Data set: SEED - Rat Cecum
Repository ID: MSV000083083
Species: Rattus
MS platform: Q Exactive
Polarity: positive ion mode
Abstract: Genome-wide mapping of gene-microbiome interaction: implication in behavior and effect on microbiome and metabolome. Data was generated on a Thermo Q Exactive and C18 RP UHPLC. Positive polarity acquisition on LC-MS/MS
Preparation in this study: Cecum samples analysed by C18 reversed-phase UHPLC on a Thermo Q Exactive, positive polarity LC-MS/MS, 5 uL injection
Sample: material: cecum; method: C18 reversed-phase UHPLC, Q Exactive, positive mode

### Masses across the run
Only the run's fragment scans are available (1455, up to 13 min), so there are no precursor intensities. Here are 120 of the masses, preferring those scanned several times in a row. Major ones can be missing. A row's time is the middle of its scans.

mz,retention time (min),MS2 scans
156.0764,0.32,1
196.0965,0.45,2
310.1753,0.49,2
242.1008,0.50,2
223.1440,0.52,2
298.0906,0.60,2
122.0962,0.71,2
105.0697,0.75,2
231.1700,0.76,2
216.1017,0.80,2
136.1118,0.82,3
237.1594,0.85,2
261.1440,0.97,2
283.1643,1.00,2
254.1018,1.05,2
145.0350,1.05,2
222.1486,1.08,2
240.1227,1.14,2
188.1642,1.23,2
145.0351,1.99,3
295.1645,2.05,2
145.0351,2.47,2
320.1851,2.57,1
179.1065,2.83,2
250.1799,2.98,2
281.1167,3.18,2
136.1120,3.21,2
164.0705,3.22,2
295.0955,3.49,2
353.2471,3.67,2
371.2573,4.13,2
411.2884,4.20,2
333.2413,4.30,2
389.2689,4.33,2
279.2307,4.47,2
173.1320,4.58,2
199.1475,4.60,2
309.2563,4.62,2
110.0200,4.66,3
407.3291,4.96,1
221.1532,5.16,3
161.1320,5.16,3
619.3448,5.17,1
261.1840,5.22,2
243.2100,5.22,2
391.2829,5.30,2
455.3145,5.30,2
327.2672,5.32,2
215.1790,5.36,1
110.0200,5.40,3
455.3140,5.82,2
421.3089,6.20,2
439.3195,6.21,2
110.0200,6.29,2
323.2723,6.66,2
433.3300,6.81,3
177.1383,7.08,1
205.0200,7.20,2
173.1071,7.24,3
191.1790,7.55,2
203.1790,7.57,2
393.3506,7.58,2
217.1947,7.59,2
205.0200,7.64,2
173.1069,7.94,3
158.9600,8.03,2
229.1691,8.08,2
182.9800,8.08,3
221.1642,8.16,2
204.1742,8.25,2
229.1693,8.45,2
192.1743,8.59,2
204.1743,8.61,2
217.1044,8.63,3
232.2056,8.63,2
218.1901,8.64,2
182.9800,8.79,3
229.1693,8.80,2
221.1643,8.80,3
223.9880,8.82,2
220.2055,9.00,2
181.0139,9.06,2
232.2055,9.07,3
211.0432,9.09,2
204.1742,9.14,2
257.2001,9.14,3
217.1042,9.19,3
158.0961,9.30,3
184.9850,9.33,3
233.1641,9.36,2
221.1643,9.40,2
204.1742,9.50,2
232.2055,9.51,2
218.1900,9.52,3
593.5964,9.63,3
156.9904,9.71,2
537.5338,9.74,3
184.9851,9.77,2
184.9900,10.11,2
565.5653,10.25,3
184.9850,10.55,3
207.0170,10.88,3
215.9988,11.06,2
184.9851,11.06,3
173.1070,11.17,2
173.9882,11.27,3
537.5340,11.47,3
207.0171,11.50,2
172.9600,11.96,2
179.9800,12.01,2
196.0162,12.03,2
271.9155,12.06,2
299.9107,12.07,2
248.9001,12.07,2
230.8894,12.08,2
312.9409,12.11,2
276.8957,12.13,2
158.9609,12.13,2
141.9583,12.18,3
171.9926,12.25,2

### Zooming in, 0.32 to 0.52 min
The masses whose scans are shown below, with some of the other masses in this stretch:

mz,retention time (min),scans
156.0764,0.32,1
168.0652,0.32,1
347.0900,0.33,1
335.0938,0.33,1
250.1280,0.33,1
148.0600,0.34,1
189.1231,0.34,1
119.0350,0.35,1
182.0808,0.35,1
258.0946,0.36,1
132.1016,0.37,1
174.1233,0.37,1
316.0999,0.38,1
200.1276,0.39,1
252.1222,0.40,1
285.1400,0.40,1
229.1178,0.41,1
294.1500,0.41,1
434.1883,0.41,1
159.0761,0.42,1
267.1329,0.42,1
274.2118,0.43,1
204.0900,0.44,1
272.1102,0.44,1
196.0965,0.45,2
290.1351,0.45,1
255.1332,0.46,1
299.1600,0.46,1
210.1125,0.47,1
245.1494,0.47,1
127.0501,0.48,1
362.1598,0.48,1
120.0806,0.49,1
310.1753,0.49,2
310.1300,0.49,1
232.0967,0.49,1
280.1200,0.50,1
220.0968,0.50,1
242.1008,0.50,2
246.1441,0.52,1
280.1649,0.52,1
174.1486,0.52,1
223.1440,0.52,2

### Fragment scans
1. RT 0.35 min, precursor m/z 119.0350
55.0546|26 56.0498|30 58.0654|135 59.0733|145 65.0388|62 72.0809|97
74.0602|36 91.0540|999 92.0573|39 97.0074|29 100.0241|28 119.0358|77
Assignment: Composition C5H3N4+; not identified further. Another ion of the same compound would help confirm this.

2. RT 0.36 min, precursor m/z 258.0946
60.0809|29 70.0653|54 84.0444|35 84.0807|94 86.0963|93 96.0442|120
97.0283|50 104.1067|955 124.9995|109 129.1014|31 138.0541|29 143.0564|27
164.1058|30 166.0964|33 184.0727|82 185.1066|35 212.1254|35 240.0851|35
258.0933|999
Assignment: Tentatively Methyl 2-acetamido-2-deoxy-glucopyranoside, COC1OC(CO)C(O)C(O)C1NC(C)=O or a related isomer (C9H17NO6, [M+Na]+). Class: Organooxygen compounds. Another ion of the same compound would help confirm this.

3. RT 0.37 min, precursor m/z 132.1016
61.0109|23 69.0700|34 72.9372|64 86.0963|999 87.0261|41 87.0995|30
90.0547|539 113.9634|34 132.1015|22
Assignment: Precursor loses C3H6 to 90.0547, CH2O2 to 86.0963. Tentatively Leucine, CC(C)CC(N)C(=O)O or a related isomer (C6H13NO2, [M+H]+). Class: Carboxylic acids and derivatives.

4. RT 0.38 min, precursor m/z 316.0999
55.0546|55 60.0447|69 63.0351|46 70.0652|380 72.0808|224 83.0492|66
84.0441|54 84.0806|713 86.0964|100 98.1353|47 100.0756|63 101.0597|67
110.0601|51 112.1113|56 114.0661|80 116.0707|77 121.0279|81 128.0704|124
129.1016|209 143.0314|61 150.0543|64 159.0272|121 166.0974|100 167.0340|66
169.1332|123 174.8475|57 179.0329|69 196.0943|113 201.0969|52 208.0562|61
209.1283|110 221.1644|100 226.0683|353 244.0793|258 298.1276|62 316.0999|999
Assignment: [M+Na]+ of C11H19NO8, probably N-Acetylmuramic Acid, CC(=O)NC1C(O)OC(CO)C(O)C1OC(C)C(=O)O. Class: Organooxygen compounds.
Chance of each structure for C11H19NO8 [M+Na]+: N-Acetylmuramic Acid, CC(=O)NC1C(O)OC(CO)C(O)C1OC(C)C(=O)O: 0.85; other: 0.15

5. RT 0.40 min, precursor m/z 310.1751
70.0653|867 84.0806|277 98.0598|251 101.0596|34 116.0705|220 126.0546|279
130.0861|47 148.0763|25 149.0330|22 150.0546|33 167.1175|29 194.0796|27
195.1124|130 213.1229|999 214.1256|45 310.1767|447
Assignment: Likely Pro-Pro-Pro, O=C(O)C1CCCN1C(=O)C1CCCN1C(=O)C1CCCN1 or a close isomer (C15H23N3O4, [M+H]+). Class: Polypeptides.

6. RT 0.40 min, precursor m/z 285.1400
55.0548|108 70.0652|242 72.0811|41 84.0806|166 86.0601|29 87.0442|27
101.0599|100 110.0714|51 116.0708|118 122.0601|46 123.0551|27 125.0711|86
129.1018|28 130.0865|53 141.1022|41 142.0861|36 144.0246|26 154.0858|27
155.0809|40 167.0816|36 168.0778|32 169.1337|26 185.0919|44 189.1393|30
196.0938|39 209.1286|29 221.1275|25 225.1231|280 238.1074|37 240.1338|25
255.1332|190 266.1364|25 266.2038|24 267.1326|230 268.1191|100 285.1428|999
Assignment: Small ions: 125.0711 C6H9N2O+, 116.0708 C5H10NO2+, 84.0806 C5H10N+, 70.0652 C4H8N+, 55.0548 C4H7+. Possible markers: 84.0806 (lysine or pipecolate immonium), 70.0652 (proline immonium).

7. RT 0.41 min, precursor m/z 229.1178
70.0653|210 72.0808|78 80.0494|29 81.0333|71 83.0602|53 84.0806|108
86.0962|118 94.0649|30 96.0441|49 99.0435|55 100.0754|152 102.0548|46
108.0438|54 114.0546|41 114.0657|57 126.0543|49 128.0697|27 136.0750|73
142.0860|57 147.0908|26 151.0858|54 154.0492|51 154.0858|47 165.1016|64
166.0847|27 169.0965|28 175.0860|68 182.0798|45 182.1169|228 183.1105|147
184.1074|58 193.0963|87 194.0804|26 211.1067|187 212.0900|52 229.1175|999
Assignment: Precursor loses H2O to 211.1067, 2 H2O to 193.0963, 3 H2O to 175.0860, C5H7NO3 to 100.0754. Composition C10H17N2O4+; not identified further.

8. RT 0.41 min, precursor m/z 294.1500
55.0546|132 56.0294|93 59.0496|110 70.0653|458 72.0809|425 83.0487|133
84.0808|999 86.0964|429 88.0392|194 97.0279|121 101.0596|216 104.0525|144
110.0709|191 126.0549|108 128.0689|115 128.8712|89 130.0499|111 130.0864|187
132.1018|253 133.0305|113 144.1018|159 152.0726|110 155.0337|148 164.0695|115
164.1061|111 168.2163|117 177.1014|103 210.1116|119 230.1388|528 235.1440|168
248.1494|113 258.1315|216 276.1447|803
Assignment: Small ions: 132.1018 C6H14NO2+, 86.0964 C5H12N+, 84.0808 C5H10N+, 72.0809 C4H10N+, 70.0653 C4H8N+. Possible markers: 86.0964 (leucine or isoleucine immonium), 84.0808 (lysine or pipecolate immonium), 70.0653 (proline immonium).

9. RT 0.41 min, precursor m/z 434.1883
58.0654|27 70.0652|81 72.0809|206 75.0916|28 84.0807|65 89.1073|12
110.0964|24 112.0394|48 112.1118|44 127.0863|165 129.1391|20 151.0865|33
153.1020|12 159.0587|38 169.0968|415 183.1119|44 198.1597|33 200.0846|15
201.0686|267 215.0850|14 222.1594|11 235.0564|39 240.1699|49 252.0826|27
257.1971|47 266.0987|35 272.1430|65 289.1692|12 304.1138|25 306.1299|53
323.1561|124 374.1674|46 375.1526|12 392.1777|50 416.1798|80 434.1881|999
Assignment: Precursor loses C2H2O to 392.1777, C2H4O2 to 374.1674. Ion C17H32N5O4S2+, likely [M+H]+ of C17H31N5O4S2; structure open.

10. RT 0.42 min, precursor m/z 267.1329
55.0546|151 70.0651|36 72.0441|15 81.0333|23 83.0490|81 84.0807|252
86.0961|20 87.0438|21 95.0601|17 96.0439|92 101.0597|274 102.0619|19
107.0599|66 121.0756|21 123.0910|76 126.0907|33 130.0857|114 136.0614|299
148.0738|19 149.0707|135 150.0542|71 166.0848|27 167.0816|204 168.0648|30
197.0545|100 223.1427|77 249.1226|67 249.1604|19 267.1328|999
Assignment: Precursor loses H2O to 249.1226, CO2 to 223.1427. Composition C13H19N2O4+; not identified further. Another ion of the same compound would help confirm this.

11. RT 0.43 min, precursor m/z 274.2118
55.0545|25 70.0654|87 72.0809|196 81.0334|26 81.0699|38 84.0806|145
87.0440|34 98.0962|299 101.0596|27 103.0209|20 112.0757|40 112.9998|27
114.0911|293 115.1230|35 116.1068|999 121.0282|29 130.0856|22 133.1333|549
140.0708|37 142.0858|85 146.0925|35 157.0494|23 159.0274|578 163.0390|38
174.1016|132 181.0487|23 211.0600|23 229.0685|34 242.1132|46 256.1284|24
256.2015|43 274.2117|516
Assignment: Best ion formula, uncertain: C13H28N3O3+.

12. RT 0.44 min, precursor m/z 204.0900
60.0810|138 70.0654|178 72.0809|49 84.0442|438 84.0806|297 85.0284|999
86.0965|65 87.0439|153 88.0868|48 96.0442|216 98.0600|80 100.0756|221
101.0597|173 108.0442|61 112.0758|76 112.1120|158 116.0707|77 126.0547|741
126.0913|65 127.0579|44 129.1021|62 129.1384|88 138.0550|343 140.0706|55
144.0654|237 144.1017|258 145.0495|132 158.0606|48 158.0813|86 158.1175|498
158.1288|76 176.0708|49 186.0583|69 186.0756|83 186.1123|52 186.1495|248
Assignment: Small ions: 138.0550 C7H8NO2+, 100.0756 C5H10NO+, 96.0442 C5H6NO+, 84.0806 C5H10N+, 84.0442 C4H6NO+. Possible markers: 84.0806 (lysine or pipecolate immonium), 84.0442 (glutamate or glutamine fragment).

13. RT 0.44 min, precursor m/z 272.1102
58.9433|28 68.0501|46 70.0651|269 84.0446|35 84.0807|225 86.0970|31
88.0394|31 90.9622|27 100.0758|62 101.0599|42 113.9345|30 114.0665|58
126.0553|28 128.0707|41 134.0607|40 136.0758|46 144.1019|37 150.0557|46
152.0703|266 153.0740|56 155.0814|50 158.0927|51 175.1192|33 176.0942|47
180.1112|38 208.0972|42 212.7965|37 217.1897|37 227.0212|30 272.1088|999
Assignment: Best ion formula, uncertain: C10H19NNaO6+. Another ion of the same compound would help confirm this.

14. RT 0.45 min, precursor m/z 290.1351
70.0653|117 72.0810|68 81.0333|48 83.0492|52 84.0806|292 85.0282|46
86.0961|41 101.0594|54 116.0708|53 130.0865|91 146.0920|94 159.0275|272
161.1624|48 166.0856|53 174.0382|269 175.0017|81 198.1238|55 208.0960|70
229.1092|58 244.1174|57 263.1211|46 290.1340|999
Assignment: Small ions: 146.0920 C5H12N3O2+, 130.0865 C6H12NO2+, 84.0806 C5H10N+, 72.0810 C4H10N+, 70.0653 C4H8N+. Possible markers: 84.0806 (lysine or pipecolate immonium), 70.0653 (proline immonium).

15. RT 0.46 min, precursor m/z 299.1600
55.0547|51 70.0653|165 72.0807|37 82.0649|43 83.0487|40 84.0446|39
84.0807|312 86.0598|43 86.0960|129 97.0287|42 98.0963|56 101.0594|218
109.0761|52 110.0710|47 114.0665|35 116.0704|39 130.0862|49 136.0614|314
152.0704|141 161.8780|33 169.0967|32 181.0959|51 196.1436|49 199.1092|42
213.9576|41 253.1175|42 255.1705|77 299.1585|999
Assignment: Precursor loses CO2 to 255.1705, C2H6O to 253.1175. Best ion formula, uncertain: C14H23N2O5+.

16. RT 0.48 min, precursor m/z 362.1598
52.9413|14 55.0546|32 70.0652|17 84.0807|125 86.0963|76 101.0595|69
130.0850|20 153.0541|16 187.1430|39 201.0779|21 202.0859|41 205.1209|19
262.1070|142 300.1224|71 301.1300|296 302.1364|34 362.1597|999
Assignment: Small ions: 101.0595 C5H9O2+, 86.0963 C5H12N+, 84.0807 C5H10N+, 70.0652 C4H8N+, 55.0546 C4H7+. Possible markers: 86.0963 (leucine or isoleucine immonium), 84.0807 (lysine or pipecolate immonium). Tentative formulas, best first: C19H24NO6+ 0.33.

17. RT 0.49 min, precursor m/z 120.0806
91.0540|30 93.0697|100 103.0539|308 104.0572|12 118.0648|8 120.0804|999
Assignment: Composition C8H10N+; not identified further.

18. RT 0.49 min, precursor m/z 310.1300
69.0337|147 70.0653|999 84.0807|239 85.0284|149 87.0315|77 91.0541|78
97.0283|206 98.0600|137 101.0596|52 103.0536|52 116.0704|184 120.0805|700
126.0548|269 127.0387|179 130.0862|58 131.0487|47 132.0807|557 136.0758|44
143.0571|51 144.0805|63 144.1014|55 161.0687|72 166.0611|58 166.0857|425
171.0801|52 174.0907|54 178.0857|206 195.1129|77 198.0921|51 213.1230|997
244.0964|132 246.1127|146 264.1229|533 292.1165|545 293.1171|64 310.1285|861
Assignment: Best ion formula, uncertain: C15H20NO6+.

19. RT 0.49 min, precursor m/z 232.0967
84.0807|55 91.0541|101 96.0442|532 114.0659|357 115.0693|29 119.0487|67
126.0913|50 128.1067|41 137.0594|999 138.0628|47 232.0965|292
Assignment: Best ion formula, uncertain: C13H14NO3+.
Chance of each structure for C13H14NO3 [M]+: Oc1ccc[n+](CCc2ccc(O)c(O)c2)c1 (in silico): 0.18; other: 0.82

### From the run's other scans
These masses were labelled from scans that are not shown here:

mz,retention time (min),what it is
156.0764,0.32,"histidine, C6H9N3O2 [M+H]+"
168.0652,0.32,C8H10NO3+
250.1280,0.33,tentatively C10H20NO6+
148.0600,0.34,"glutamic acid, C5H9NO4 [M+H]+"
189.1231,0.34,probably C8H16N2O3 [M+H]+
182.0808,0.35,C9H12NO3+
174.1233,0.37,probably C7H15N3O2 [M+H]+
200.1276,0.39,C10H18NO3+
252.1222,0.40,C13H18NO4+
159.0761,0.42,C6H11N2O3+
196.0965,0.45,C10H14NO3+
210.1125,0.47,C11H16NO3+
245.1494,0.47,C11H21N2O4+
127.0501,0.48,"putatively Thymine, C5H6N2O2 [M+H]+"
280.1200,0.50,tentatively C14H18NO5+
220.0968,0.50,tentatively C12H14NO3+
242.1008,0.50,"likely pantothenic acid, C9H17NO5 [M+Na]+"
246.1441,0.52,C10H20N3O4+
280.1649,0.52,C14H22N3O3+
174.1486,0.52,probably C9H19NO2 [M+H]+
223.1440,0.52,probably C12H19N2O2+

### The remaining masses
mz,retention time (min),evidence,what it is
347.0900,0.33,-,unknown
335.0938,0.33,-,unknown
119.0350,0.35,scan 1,probably C5H3N4+
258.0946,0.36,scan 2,"tentatively Methyl 2-acetamido-2-deoxy-glucopyranoside or an isomer, C9H17NO6 [M+Na]+"
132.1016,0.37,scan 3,"tentatively Leucine or an isomer, C6H13NO2 [M+H]+"
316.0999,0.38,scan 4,"likely N-Acetylmuramic Acid, C11H19NO8 [M+Na]+"
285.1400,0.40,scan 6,unknown
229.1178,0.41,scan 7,C10H17N2O4+
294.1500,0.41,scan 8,unknown
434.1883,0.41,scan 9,probably C17H31N5O4S2 [M+H]+
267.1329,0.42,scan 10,probably C13H19N2O4+
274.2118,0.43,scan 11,tentatively C13H28N3O3+
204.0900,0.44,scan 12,unknown
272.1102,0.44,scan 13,tentatively C10H19NNaO6+
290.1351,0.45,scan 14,unknown
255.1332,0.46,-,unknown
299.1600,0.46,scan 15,tentatively C14H23N2O5+
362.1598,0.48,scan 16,unknown
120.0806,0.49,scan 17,C8H10N+
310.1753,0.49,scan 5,"likely Pro-Pro-Pro or an isomer, C15H23N3O4 [M+H]+"
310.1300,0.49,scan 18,tentatively C15H20NO6+
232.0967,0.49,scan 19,tentatively C13H14NO3+